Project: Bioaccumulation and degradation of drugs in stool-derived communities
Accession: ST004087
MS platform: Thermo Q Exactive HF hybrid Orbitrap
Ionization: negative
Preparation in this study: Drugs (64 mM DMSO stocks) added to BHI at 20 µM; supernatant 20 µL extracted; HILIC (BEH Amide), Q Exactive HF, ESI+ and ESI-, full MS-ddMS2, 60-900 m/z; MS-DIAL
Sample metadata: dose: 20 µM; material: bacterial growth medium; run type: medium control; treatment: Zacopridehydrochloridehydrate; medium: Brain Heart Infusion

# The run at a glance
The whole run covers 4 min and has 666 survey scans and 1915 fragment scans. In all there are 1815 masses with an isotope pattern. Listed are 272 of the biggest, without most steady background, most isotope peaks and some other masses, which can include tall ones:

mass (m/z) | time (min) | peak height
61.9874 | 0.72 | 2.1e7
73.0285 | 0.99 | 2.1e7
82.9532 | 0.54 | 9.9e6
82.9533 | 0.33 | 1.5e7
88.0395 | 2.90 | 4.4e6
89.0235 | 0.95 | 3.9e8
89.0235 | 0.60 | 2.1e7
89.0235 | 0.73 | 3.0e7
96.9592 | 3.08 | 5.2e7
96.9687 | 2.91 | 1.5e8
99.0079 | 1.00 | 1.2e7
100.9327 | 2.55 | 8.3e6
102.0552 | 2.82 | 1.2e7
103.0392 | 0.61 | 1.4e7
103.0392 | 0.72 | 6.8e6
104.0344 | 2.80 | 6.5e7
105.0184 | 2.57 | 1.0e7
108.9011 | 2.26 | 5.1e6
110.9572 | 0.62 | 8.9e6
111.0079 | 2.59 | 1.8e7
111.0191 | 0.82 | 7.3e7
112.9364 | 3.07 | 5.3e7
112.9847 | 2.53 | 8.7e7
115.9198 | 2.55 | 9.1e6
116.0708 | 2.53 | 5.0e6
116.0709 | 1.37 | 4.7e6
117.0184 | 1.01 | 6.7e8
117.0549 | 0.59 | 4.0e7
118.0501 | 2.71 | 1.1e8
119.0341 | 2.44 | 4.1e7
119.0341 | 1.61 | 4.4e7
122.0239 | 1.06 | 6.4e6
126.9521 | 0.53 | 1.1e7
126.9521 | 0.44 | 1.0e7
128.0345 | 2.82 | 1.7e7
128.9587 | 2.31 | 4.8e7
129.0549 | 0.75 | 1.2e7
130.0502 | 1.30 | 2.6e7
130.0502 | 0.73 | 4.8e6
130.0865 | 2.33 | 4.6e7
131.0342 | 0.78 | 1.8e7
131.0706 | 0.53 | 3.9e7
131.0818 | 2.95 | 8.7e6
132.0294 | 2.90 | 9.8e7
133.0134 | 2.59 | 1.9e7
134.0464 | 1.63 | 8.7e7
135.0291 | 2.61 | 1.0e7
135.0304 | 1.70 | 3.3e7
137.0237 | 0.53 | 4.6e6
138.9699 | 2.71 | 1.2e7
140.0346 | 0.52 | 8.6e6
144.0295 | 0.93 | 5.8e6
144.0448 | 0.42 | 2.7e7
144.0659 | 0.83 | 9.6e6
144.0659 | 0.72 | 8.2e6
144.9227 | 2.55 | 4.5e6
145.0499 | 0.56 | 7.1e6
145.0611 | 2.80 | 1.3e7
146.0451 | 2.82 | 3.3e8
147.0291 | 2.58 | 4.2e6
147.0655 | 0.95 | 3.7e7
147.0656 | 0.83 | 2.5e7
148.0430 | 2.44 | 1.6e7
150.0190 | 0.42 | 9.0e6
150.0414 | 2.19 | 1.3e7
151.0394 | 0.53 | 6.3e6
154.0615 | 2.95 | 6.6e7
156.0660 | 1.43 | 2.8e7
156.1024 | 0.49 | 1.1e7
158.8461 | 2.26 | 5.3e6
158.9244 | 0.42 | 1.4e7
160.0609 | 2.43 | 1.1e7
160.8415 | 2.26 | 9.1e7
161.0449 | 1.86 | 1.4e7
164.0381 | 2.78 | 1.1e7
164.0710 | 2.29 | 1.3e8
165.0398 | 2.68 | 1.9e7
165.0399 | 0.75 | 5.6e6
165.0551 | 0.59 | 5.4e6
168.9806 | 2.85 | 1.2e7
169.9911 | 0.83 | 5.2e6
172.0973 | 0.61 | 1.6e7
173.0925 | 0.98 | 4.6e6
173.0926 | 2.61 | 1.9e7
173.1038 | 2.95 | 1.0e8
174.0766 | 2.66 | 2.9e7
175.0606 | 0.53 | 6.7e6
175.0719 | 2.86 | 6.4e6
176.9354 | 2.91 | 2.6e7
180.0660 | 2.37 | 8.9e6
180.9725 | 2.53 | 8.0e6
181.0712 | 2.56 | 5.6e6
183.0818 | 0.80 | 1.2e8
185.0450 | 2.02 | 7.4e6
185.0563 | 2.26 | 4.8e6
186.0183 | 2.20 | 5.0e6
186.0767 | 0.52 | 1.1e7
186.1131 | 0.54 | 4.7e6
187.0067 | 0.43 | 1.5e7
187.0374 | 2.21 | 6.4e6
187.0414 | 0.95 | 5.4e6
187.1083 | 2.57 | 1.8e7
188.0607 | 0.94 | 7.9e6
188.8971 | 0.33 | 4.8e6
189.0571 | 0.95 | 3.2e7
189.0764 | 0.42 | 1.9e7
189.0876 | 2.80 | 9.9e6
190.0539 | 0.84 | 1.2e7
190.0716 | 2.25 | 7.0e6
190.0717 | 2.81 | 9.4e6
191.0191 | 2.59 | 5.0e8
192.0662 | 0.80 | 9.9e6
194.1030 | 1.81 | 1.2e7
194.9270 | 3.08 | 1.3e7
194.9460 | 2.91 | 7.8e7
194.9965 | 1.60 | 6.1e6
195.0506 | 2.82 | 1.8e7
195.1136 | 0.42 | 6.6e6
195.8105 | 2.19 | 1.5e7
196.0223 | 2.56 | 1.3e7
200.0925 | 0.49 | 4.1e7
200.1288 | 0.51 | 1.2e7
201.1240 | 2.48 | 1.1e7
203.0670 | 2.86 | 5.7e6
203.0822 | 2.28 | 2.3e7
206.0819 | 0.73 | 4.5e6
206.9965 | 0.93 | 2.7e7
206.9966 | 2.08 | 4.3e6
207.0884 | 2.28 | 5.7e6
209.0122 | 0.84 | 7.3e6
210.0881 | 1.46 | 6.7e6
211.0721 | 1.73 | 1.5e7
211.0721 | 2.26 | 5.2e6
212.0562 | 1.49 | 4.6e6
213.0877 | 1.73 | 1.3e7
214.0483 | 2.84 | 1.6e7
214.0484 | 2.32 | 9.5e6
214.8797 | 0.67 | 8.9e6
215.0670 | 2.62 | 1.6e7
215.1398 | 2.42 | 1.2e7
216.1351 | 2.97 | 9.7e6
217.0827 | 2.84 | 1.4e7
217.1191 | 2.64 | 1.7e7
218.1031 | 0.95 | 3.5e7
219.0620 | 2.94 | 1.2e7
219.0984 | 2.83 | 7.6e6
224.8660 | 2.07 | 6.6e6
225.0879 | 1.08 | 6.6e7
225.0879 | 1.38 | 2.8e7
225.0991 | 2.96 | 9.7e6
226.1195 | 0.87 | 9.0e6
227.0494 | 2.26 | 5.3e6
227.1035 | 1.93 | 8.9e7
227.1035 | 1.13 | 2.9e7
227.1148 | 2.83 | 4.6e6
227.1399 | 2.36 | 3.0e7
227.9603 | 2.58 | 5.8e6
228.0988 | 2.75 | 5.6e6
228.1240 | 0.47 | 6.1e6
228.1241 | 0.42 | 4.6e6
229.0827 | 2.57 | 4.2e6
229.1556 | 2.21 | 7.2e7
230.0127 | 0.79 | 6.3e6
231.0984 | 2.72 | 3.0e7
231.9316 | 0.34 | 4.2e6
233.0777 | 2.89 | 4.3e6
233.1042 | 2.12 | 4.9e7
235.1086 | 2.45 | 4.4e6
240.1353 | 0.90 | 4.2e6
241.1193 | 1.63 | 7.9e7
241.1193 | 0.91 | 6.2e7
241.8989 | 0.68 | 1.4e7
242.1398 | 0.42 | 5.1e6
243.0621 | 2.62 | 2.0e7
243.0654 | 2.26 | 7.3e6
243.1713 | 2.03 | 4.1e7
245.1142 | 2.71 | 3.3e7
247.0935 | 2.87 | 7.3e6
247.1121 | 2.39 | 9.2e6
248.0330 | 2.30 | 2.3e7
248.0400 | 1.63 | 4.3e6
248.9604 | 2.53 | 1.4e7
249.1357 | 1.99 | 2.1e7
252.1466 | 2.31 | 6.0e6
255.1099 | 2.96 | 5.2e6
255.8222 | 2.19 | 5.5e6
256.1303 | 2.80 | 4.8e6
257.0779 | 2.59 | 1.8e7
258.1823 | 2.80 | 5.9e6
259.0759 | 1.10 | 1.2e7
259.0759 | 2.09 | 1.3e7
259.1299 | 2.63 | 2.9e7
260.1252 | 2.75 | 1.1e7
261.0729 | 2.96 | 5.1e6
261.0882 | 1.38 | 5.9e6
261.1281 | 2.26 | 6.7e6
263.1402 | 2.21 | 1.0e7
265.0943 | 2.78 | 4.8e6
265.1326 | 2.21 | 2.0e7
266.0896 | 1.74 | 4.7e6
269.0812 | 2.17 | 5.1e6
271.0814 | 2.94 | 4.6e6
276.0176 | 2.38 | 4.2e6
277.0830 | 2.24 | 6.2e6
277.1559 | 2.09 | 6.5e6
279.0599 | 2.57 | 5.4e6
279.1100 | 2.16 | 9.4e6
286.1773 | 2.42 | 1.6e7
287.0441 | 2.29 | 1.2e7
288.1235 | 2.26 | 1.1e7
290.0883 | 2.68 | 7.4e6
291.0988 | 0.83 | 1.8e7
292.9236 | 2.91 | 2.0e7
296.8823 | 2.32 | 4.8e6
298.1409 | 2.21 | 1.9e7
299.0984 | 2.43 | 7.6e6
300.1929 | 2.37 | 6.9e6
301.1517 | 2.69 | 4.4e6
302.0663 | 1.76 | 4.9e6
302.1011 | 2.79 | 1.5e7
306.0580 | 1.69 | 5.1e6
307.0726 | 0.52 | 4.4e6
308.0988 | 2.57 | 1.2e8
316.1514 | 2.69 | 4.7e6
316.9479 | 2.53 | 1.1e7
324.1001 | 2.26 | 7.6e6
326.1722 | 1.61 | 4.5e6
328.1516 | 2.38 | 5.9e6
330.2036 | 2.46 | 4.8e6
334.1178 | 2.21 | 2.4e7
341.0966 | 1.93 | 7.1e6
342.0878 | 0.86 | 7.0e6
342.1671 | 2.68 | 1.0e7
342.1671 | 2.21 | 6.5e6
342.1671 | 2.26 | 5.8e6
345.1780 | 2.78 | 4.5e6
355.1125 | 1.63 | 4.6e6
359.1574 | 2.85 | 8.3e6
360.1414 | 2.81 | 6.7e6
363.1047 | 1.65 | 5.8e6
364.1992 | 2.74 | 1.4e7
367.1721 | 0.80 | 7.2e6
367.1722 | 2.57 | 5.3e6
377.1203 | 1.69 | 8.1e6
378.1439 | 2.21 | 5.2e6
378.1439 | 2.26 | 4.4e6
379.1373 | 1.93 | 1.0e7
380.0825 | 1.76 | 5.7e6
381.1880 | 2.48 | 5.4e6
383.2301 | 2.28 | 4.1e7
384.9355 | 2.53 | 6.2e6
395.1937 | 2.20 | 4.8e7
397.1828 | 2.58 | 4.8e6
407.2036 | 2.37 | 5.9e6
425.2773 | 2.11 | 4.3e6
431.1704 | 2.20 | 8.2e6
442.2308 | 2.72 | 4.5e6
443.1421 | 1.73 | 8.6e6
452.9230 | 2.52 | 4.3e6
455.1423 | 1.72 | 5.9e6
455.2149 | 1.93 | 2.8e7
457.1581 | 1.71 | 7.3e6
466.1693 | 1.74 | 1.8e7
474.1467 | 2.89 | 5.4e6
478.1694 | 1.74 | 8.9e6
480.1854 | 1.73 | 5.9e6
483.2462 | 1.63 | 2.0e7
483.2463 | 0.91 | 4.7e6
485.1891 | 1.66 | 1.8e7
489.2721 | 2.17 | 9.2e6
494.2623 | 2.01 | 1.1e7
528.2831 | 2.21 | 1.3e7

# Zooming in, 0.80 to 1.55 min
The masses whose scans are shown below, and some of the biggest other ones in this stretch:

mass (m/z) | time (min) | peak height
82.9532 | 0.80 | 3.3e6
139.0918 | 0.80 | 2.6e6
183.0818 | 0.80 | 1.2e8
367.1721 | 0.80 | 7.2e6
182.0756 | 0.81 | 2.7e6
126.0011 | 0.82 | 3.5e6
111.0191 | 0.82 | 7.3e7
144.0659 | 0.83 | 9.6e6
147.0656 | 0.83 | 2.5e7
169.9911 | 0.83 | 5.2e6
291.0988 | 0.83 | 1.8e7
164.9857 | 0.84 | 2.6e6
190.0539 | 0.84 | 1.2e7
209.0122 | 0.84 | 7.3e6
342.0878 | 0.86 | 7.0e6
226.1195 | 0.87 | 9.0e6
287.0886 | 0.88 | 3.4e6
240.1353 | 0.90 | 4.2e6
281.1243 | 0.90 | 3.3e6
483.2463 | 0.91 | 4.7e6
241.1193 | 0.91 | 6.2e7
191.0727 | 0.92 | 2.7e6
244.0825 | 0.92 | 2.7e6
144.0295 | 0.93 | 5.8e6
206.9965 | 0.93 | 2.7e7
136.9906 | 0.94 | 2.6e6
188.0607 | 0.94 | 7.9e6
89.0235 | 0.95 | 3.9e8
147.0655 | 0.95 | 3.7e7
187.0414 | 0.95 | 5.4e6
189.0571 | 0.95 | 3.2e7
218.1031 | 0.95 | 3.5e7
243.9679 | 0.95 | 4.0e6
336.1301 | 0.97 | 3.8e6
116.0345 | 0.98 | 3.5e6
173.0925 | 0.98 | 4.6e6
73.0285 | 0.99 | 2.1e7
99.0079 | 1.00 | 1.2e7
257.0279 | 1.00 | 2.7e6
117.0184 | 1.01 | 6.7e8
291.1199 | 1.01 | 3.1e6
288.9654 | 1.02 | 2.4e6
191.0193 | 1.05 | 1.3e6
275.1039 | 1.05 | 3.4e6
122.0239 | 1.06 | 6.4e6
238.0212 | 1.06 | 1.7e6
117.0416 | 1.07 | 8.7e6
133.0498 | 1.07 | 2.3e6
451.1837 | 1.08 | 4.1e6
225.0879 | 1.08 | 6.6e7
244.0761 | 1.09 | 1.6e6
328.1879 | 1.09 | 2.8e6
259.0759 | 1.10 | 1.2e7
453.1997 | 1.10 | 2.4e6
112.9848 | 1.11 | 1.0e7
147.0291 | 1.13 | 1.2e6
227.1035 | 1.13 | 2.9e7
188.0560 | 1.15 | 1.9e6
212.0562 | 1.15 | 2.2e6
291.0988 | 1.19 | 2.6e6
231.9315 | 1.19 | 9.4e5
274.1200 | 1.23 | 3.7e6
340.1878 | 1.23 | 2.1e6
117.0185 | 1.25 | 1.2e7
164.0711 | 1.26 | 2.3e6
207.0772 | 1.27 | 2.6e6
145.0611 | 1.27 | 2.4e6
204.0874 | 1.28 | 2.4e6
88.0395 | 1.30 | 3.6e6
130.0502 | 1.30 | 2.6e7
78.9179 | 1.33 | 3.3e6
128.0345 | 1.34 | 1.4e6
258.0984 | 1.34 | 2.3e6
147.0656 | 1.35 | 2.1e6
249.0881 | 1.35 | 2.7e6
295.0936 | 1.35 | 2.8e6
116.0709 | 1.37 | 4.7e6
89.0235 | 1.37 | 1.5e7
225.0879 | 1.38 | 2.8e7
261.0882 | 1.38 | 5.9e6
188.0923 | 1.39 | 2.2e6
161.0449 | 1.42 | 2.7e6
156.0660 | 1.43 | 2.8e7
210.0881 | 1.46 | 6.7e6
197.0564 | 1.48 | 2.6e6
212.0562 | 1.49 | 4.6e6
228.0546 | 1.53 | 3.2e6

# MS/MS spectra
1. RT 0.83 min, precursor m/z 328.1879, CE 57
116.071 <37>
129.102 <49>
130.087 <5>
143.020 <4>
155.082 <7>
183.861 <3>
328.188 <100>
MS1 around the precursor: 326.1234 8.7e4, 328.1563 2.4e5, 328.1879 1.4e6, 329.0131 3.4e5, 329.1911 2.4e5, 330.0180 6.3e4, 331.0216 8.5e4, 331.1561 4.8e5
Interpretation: The ion is C15H26N3O5-.
Peaks:
  328.188 = precursor
  155.082 = C7H11N2O2-
  130.087 = C6H12NO2-
  129.102 = C6H13N2O-
  116.071 = C5H10NO2-

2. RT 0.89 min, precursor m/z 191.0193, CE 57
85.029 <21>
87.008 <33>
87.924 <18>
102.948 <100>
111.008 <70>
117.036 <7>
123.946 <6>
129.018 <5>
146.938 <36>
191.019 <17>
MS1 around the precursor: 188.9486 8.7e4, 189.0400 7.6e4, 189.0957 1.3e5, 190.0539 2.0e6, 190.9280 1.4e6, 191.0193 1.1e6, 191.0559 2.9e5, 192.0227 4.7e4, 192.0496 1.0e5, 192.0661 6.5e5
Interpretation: Citric acid, O=C(O)CC(O)(CC(=O)O)C(=O)O; C6H8O7, [M-H]-. No standard was run. Some main peaks are unassigned, so the spectrum may be mixed. The spectrum may be mixed.

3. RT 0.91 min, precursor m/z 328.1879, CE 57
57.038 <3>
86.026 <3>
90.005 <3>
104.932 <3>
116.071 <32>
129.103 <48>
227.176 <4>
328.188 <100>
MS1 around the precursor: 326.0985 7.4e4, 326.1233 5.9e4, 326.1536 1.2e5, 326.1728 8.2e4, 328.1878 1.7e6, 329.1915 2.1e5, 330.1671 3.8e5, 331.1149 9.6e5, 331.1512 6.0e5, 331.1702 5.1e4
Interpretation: The ion is C15H26N3O5-.
Peaks:
  328.188 = precursor
  227.176 = C12H23N2O2-
  129.103 = C6H13N2O-
  116.071 = C5H10NO2-
  86.026 = C3H4NO2-

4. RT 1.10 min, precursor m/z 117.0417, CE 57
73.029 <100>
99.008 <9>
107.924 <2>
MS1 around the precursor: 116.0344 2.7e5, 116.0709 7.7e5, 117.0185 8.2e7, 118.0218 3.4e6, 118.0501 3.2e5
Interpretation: Best ion formula, uncertain: C2H5N4O2-. The spectrum may be mixed.
Ranked candidates for C2H6N4O2 [M-H]-:
  Biurea, NC(=O)NNC(N)=O: 28%
  other: 72%

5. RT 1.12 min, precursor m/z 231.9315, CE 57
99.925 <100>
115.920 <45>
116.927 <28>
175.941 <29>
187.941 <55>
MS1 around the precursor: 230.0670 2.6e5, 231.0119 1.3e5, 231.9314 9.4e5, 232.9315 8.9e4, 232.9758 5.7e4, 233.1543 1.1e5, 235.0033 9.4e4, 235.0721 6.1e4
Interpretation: Likely inorganic or metal-containing ion.

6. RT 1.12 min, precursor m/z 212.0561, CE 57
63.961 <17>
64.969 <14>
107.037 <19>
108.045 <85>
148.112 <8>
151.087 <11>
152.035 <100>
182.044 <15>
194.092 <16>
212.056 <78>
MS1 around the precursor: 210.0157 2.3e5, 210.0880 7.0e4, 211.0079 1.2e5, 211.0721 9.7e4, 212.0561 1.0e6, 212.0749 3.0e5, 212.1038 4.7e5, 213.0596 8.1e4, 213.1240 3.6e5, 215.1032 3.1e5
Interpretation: The ion is C9H10NO5-.
Peaks:
  212.056 = precursor
  182.044 = C8H8NO4- loss of CH2O
  152.035 = C7H6NO3- loss of C2H4O2
  108.045 = C6H6NO-

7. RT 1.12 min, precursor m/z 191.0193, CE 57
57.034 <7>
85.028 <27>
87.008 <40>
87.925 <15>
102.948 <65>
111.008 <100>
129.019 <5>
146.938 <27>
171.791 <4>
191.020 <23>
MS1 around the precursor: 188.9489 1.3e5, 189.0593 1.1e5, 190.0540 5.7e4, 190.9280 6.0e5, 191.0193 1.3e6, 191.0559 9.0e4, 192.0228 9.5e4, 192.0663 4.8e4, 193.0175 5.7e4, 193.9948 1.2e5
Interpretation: [M-H]-, C6H8O7, OC(=O)CC(O)(CC(=O)O)C(=O)O, Citric acid [level 2].
Peaks:
  191.020 = precursor
  129.019 = C5H5O4- loss of CH2O3
  111.008 = C5H3O3- loss of CH4O4
  87.008 = C3H3O3-
  85.028 = C4H5O2-
  57.034 = C3H5O-

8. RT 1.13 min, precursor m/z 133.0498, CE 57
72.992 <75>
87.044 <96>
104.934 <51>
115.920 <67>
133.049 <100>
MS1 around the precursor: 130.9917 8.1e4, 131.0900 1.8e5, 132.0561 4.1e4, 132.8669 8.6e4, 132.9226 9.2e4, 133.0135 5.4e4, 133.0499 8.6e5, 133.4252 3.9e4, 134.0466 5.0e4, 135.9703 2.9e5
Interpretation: Best ion formula, uncertain: C5H9O4-.
Peaks:
  133.049 = precursor
  87.044 = C4H7O2- loss of CH2O2
  72.992 = C2HO3- loss of C3H8O

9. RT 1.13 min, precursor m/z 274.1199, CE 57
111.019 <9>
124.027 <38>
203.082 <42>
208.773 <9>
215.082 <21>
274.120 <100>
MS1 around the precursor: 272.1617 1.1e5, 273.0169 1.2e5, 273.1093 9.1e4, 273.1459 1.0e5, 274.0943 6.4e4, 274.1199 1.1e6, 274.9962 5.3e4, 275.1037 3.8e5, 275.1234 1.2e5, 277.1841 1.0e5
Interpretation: Likely Cyclo(S-Phe-S-Gln), NC(=O)CCC1NC(=O)C(Cc2ccccc2)NC1=O or a close isomer (C14H17N3O3, [M-H]-). Class: Carboxylic acids and derivatives.
Peaks:
  274.120 = precursor
  215.082 = C12H11N2O2- loss of C2H5NO
  203.082 = C11H11N2O2- loss of C3H5NO
  111.019 = C4H3N2O2-

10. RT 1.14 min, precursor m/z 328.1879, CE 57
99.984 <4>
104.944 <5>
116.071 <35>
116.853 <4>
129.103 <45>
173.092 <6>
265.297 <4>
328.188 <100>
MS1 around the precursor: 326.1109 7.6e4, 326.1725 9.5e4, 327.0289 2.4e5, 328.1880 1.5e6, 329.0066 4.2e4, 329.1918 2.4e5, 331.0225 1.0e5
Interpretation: The ion is C15H26N3O5-.
Peaks:
  328.188 = precursor
  173.092 = C7H13N2O3-
  129.103 = C6H13N2O-
  116.071 = C5H10NO2-

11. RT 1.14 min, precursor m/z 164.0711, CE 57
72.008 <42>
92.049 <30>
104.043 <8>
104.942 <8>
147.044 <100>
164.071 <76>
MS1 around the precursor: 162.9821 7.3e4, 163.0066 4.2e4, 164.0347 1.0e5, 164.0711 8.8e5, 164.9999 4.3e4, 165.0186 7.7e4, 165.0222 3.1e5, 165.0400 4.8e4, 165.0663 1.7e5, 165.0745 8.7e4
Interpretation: The ion is C9H10NO2-. Class: Carboxylic acids and derivatives.
Peaks:
  164.071 = precursor
  147.044 = C9H7O2- loss of NH3
  92.049 = C6H6N- loss of C3H4O2
  72.008 = C2H2NO2- loss of C7H8

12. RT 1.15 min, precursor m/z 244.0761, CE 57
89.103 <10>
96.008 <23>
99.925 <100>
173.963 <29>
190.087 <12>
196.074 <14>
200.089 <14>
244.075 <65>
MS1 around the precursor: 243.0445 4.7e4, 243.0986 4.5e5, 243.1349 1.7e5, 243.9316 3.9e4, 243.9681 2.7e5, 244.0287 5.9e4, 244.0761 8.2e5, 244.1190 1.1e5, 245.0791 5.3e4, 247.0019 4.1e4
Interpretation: Ion C9H14N3O3S-, likely [M-H]- of C9H15N3O3S; structure open. Some main peaks are unassigned, so the spectrum may be mixed.

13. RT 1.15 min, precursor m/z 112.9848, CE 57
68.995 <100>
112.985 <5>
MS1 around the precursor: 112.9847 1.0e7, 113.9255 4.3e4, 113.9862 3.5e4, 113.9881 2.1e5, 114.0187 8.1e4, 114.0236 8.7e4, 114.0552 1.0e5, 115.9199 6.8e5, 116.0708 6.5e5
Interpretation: [M-H]- of C2HF3O2, probably Trifluoroacetic acid, O=C(O)C(F)(F)F. A better scan would help confirm this.
Peaks:
  112.985 = precursor
  68.995 = CF3- loss of CO2
Ranked candidates for C2HF3O2 [M-H]-:
  Trifluoroacetic acid, O=C(O)C(F)(F)F: 78%
  other: 22%

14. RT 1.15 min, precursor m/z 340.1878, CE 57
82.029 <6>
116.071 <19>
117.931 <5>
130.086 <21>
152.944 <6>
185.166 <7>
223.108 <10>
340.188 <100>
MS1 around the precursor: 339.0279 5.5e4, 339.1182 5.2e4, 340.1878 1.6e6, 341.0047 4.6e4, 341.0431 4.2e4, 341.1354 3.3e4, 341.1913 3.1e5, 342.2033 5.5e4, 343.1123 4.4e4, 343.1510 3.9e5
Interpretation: Ion C16H26N3O5-, likely [M-H]- of C16H27N3O5; structure open.
Peaks:
  340.188 = precursor
  223.108 = C11H15N2O3-
  185.166 = C10H21N2O-
  130.086 = C6H12NO2-
  116.071 = C5H10NO2-
  82.029 = C4H4NO-
Ranked candidates for C16H27N3O5 [M-H]-:
  CCC(C)C(NC(=O)C1CCC(=O)N1)C(=O)NC(C(=O)O)C(C)C (in silico): 13%
  CC(C)CC(NC(=O)C1CCC(=O)N1)C(=O)NC(C(=O)O)C(C)C (in silico): 4%
  other: 83%

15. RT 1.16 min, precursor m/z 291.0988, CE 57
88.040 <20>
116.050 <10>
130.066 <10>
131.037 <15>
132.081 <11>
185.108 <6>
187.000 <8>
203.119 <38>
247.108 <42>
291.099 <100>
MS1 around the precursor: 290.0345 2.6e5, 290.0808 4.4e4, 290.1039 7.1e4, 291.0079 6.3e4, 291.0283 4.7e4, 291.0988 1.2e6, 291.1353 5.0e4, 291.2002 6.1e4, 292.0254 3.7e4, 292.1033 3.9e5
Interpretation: Best ion formula, uncertain: C14H15N2O5-.
Peaks:
  291.099 = precursor
  247.108 = C13H15N2O3- loss of CO2
  203.119 = C12H15N2O- loss of C2O4
  185.108 = C12H13N2-
  132.081 = C9H10N-
  130.066 = C9H8N-
  116.050 = C8H6N-
  88.040 = C3H6NO2-

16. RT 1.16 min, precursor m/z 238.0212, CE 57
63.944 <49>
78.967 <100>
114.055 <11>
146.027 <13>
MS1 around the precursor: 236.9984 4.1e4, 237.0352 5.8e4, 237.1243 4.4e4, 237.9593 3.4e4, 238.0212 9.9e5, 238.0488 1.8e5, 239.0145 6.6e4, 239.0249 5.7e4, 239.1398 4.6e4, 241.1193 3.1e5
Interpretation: Ion C7H12NO4S2-, likely [M-H]- of C7H13NO4S2; structure open. Class: Carboxylic acids and derivatives.
Peaks:
  146.027 = C5H8NO2S- loss of C2H4O2S
  114.055 = C5H8NO2-
  78.967 = CH3S2-
Ranked candidates for C7H13NO4S2 [M-H]-:
  CSSCC(NC(=O)C(C)O)C(=O)O (in silico): 8%
  CSSCC(NC(C)C(=O)O)C(=O)O (in silico): 7%
  other: 85%

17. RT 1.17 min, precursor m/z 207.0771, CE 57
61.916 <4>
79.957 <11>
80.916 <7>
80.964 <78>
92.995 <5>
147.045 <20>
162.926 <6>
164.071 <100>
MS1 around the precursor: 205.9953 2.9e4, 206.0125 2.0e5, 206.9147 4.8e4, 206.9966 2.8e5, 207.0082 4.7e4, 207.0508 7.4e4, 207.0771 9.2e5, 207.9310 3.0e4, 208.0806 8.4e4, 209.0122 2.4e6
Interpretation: [M-H]- of C10H12N2O3, probably N-carbamoylphenylalanine, NC(=O)NC(Cc1ccccc1)C(=O)O.
Peaks:
  164.071 = C9H10NO2- loss of HNCO
  147.045 = C9H7O2- from *C(Cc1ccccc1)C(=O)O
Ranked candidates for C10H12N2O3 [M-H]-:
  N-carbamoylphenylalanine, NC(=O)NC(Cc1ccccc1)C(=O)O: 75%
  other: 25%

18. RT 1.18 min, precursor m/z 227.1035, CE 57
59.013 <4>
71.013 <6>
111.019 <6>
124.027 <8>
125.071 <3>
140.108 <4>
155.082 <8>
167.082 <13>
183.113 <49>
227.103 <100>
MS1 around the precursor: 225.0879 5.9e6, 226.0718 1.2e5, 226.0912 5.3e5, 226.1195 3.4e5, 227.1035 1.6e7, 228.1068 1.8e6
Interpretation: The ion is C10H15N2O4-. Class: Carboxylic acids and derivatives.
Peaks:
  227.103 = precursor
  183.113 = C9H15N2O2- loss of CO2
  167.082 = C8H11N2O2- loss of C2H4O2
  155.082 = C7H11N2O2- loss of C3H4O2
  140.108 = C8H14NO- loss of C2HNO3
  125.071 = C6H9N2O-
  111.019 = C4H3N2O2-
  71.013 = C3H3O2-
  59.013 = C2H3O2-

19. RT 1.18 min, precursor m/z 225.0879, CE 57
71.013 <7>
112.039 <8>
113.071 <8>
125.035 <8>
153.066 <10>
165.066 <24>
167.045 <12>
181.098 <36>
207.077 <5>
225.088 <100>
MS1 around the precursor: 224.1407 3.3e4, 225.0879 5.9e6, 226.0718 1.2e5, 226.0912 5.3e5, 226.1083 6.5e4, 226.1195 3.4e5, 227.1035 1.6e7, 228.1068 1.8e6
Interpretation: The ion is C10H13N2O4-. Class: Carboxylic acids and derivatives.
Peaks:
  225.088 = precursor
  207.077 = C10H11N2O3- loss of H2O
  181.098 = C9H13N2O2- loss of CO2
  167.045 = C7H7N2O3- loss of C3H6O
  165.066 = C8H9N2O2- loss of C2H4O2
  153.066 = C7H9N2O2- loss of C3H4O2
  125.035 = C5H5N2O2-
  113.071 = C5H9N2O-
  112.039 = C5H6NO2-
  71.013 = C3H3O2-

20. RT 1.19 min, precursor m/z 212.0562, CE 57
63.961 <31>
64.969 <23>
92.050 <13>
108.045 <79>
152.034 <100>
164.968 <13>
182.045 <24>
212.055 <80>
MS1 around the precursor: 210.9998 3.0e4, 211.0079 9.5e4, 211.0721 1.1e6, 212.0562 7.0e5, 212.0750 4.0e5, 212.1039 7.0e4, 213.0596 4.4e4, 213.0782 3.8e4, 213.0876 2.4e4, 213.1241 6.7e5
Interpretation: The ion is C9H10NO5-.
Peaks:
  212.055 = precursor
  182.045 = C8H8NO4- loss of CH2O
  152.034 = C7H6NO3- loss of C2H4O2
  108.045 = C6H6NO-
  92.050 = C6H6N-

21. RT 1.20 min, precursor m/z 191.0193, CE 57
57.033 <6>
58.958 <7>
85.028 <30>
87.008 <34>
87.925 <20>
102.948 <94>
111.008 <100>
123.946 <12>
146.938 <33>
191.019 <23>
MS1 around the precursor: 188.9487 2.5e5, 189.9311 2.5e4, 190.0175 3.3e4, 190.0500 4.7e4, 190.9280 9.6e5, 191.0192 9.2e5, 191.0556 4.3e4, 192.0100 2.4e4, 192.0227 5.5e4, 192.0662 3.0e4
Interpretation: Citric acid, O=C(O)CC(O)(CC(=O)O)C(=O)O; C6H8O7, [M-H]-. No standard was run. Class: Carboxylic acids and derivatives.
Peaks:
  191.019 = precursor
  111.008 = C5H3O3- loss of CH4O4
  87.008 = C3H3O3-
  85.028 = C4H5O2-
  57.033 = C3H5O-
Ranked candidates for C6H8O7 [M-H]-:
  Citric acid, O=C(O)CC(O)(CC(=O)O)C(=O)O: 93%
  other: 7%

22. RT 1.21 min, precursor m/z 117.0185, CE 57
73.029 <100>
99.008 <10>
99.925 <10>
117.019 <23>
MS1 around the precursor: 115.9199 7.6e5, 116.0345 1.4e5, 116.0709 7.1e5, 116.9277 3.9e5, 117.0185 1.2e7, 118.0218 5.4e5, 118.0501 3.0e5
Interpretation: Ion C4H5O4-, likely [M-H]- of C4H6O4; structure open.
Peaks:
  117.019 = precursor
  99.008 = C4H3O3- loss of H2O
  73.029 = C3H5O2- loss of CO2
Ranked candidates for C4H6O4 [M-H]-:
  Succinic acid, O=C(O)CCC(=O)O: 37%
  other: 63%

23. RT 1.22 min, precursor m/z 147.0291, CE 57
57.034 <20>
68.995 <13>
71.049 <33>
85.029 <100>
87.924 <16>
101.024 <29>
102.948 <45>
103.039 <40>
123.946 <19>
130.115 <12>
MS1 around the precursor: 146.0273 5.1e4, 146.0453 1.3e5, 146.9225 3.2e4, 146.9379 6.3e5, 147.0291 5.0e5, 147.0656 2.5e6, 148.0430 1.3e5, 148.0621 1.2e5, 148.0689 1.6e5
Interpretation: The ion is C5H7O5-.
Peaks:
  103.039 = C4H7O3- loss of CO2
  101.024 = C4H5O3- loss of CH2O2
  85.029 = C4H5O2- loss of CH2O3
  57.034 = C3H5O- loss of C2H2O4

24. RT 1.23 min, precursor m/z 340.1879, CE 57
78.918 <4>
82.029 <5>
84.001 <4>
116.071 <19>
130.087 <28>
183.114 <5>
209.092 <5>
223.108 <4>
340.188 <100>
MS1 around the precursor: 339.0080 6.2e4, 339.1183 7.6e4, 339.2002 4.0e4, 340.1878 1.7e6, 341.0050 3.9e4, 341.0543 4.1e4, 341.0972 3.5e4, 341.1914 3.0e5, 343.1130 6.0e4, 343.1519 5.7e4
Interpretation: Ion C16H26N3O5-, likely [M-H]- of C16H27N3O5; structure open.
Peaks:
  340.188 = precursor
  223.108 = C11H15N2O3-
  209.092 = C10H13N2O3-
  183.114 = C9H15N2O2-
  130.087 = C6H12NO2-
  116.071 = C5H10NO2-
  82.029 = C4H4NO-
Ranked candidates for C16H27N3O5 [M-H]-:
  CCC(C)C(NC(=O)C1CCC(=O)N1)C(=O)NC(C(=O)O)C(C)C (in silico): 13%
  CC(C)CC(NC(=O)C1CCC(=O)N1)C(=O)NC(C(=O)O)C(C)C (in silico): 4%
  other: 83%

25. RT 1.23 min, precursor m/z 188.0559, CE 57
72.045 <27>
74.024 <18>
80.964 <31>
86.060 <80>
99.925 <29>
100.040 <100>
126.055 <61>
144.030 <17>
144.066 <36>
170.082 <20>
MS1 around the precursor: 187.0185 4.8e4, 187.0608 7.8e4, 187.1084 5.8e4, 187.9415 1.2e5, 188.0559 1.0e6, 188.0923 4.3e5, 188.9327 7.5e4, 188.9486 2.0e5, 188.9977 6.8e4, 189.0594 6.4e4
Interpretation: The ion is C7H10NO5-.
Peaks:
  144.066 = C6H10NO3- loss of CO2
  144.030 = C5H6NO4- loss of C2H4O
  126.055 = C6H8NO2- loss of CH2O3
  100.040 = C4H6NO2- loss of C3H4O3
  86.060 = C4H8NO-
  74.024 = C2H4NO2-
  72.045 = C3H6NO-

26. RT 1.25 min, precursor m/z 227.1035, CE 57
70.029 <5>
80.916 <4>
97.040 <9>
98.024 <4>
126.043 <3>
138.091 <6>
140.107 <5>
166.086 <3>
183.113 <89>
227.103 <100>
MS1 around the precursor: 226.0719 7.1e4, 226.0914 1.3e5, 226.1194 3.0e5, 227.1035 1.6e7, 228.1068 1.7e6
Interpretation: The ion is C10H15N2O4-. Class: Carboxylic acids and derivatives. Possibly formed in the source.
Peaks:
  227.103 = precursor
  183.113 = C9H15N2O2- loss of CO2
  140.107 = C8H14NO- loss of C2HNO3
  138.091 = C8H12NO- loss of C2H3NO3
  98.024 = C4H4NO2-
  97.040 = C4H5N2O-
  70.029 = C3H4NO-

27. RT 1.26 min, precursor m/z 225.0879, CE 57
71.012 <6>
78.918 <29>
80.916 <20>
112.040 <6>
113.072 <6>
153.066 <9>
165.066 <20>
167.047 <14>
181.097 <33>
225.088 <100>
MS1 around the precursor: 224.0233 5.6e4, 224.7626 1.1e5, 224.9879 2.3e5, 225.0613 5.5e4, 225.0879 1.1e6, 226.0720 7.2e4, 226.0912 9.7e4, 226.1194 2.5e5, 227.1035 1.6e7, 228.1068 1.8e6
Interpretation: The ion is C10H13N2O4-. Class: Carboxylic acids and derivatives.
Peaks:
  225.088 = precursor
  181.097 = C9H13N2O2- loss of CO2
  167.047 = C7H7N2O3- loss of C3H6O
  165.066 = C8H9N2O2- loss of C2H4O2
  153.066 = C7H9N2O2- loss of C3H4O2
  113.072 = C5H9N2O-
  112.040 = C5H6NO2-
  71.012 = C3H3O2-

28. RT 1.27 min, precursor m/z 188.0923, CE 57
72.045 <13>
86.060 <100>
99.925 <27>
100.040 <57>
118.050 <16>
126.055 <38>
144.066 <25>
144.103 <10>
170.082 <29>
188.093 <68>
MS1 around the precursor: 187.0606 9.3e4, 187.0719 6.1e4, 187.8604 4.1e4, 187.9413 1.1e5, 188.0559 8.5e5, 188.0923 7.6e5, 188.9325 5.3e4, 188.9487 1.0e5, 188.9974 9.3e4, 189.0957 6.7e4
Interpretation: Ion C8H14NO4-, likely [M-H]- of C8H15NO4; structure open.
Peaks:
  188.093 = precursor
  170.082 = C8H12NO3- loss of H2O
  144.103 = C7H14NO2- loss of CO2
  144.066 = C6H10NO3- loss of C2H4O
  126.055 = C6H8NO2- loss of C2H6O2
  118.050 = C4H8NO3- loss of C4H6O
  100.040 = C4H6NO2- loss of C4H8O2
  86.060 = C4H8NO-
  72.045 = C3H6NO-
Ranked candidates for C8H15NO4 [M-H]-:
  2 -(Butylamido)-4-hydroxybutanoic acid, CCCC(=O)NC(CCO)C(=O)O: 19%
  4-hydroxy-2-(2-methylpropanoylamino)butanoic acid, CC(C)C(=O)NC(CCO)C(=O)O (in silico): 3%
  other: 78%

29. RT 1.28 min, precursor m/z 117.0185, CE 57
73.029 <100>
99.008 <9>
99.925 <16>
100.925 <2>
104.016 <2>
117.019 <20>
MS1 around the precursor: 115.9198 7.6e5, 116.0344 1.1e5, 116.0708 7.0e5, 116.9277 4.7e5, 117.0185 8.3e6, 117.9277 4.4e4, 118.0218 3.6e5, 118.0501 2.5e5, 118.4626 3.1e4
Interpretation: Ion C4H5O4-, likely [M-H]- of C4H6O4; structure open.
Peaks:
  117.019 = precursor
  99.008 = C4H3O3- loss of H2O
  73.029 = C3H5O2- loss of CO2
Ranked candidates for C4H6O4 [M-H]-:
  Succinic acid, O=C(O)CCC(=O)O: 38%
  other: 62%

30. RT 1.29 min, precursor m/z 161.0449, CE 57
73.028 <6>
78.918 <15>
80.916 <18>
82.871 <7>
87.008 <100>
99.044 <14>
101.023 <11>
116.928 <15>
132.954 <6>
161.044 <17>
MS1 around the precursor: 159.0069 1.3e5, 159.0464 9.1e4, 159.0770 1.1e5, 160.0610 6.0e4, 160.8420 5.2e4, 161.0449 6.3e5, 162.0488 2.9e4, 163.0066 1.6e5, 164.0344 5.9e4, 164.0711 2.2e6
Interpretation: The ion is C6H9O5-.
Peaks:
  161.044 = precursor
  101.023 = C4H5O3- loss of C2H4O2
  99.044 = C5H7O2- loss of CH2O3
  87.008 = C3H3O3- loss of C3H6O2
  73.028 = C3H5O2- loss of C3H4O3

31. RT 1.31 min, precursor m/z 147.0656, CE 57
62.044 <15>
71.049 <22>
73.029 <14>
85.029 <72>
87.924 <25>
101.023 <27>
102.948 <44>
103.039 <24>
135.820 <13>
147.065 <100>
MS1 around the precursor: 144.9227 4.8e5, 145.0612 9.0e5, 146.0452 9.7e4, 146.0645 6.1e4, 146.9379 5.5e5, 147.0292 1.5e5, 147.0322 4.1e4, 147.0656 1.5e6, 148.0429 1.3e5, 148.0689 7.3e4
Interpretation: The ion is C6H11O4-.
Peaks:
  147.065 = precursor
  103.039 = C4H7O3- loss of C2H4O
  101.023 = C4H5O3- loss of C2H6O
  85.029 = C4H5O2- loss of C2H6O2
  73.029 = C3H5O2- loss of C3H6O2
  71.049 = C4H7O- loss of C2H4O3

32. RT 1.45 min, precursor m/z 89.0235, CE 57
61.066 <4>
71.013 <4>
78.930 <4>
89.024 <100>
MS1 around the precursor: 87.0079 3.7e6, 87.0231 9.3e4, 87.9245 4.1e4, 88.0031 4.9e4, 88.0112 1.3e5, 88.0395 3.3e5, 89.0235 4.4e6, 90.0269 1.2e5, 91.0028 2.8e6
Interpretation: Best ion formula, uncertain: C3H5O3-.

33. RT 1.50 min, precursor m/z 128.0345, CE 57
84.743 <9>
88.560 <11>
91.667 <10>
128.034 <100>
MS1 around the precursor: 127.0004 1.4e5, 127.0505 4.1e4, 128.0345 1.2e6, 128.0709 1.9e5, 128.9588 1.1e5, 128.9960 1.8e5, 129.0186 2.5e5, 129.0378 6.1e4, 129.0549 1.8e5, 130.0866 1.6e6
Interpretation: The ion is C5H6NO3-. A better scan would help confirm this.

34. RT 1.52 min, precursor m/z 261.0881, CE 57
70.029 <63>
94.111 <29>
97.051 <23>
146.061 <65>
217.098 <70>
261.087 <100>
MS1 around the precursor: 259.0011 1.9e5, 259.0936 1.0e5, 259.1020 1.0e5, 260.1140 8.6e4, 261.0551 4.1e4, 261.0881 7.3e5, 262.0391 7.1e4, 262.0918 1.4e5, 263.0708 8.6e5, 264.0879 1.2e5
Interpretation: Tentatively O=C(O)CC1NC(=O)C(Cc2ccccc2)NC1=O or a related isomer (C13H14N2O4, [M-H]-). Class: Carboxylic acids and derivatives.
Peaks:
  261.087 = precursor
  217.098 = C12H13N2O2- loss of CO2
  146.061 = C9H8NO-
  70.029 = C3H4NO-

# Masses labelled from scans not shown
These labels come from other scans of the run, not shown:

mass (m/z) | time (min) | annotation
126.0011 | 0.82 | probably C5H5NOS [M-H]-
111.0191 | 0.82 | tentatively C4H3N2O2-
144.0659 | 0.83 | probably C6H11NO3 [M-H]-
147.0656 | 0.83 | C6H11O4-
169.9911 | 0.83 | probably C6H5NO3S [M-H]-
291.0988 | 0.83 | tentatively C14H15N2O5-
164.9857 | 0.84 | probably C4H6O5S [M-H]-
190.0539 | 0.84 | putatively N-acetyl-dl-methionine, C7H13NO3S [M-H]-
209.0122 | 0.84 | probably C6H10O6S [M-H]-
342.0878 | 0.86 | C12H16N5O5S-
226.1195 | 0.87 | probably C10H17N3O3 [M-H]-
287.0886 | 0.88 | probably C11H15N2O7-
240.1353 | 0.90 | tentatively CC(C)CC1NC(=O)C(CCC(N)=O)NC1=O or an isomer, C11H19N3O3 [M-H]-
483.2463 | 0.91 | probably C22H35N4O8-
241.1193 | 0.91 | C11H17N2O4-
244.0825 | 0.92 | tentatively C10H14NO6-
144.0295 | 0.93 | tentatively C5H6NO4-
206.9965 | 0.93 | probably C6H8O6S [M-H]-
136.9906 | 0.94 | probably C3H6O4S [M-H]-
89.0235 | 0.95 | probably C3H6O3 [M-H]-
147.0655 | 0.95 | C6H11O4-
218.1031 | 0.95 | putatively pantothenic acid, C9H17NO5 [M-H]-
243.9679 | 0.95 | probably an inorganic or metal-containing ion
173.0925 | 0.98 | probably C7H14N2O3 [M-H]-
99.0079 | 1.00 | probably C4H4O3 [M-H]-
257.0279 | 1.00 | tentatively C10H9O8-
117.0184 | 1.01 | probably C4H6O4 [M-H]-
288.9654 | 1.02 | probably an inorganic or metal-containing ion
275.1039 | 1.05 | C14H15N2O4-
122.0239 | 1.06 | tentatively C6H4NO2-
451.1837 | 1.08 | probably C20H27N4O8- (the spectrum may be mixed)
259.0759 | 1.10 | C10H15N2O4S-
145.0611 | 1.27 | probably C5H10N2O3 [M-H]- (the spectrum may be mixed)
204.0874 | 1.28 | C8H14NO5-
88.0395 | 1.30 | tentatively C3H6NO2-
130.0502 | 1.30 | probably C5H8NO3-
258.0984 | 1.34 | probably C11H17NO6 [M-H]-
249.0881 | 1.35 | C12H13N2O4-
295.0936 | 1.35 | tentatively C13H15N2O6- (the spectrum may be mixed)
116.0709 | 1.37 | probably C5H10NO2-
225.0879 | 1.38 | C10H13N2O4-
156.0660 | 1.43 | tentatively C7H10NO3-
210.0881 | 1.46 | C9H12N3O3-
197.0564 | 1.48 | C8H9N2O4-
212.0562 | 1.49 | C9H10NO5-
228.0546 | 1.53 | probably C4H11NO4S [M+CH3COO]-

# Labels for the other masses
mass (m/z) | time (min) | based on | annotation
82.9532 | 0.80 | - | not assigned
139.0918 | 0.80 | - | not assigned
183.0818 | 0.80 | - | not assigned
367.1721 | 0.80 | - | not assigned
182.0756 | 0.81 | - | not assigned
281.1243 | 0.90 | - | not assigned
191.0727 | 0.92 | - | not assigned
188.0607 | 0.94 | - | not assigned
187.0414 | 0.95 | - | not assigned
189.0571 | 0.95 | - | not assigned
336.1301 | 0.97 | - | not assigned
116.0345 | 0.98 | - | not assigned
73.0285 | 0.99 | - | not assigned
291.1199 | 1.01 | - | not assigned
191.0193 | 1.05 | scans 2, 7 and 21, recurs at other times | likely Citric acid, C6H8O7 [M-H]- (the spectrum may be mixed) (perhaps background, or a peak's tail)
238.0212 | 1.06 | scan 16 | probably C7H13NO4S2 [M-H]-
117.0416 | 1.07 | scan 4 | tentatively C2H5N4O2- (the spectrum may be mixed)
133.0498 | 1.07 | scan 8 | tentatively C5H9O4-
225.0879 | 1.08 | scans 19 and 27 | C10H13N2O4-
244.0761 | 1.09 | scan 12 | probably C9H15N3O3S [M-H]- (the spectrum may be mixed)
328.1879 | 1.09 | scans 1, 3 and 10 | C15H26N3O5-
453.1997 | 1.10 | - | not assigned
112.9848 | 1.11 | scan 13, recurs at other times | likely Trifluoroacetic acid, C2HF3O2 [M-H]-, usually a lab contaminant (perhaps background, or a peak's tail)
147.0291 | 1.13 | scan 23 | C5H7O5-
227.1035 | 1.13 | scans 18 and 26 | C10H15N2O4-
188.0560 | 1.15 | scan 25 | C7H10NO5-
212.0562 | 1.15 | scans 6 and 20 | C9H10NO5-
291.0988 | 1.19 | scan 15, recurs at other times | tentatively C14H15N2O5- (perhaps background, or a peak's tail)
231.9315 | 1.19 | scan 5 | probably an inorganic or metal-containing ion
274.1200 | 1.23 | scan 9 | likely Cyclo(S-Phe-S-Gln) or an isomer, C14H17N3O3 [M-H]-
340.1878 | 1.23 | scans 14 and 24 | probably C16H27N3O5 [M-H]-
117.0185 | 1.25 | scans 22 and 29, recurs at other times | probably C4H6O4 [M-H]- (perhaps background, or a peak's tail)
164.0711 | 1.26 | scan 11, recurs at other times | C9H10NO2- (perhaps background, or a peak's tail)
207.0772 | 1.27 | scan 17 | likely N-carbamoylphenylalanine, C10H12N2O3 [M-H]-
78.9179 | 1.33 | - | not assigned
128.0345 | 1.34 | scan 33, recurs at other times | probably C5H6NO3- (perhaps background, or a peak's tail)
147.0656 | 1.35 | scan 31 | C6H11O4-
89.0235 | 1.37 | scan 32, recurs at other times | tentatively C3H5O3- (perhaps background, or a peak's tail)
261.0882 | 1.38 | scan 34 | tentatively O=C(O)CC1NC(=O)C(Cc2ccccc2)NC1=O or an isomer, C13H14N2O4 [M-H]-
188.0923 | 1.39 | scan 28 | probably C8H15NO4 [M-H]-
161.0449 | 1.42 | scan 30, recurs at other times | C6H9O5- (perhaps background, or a peak's tail)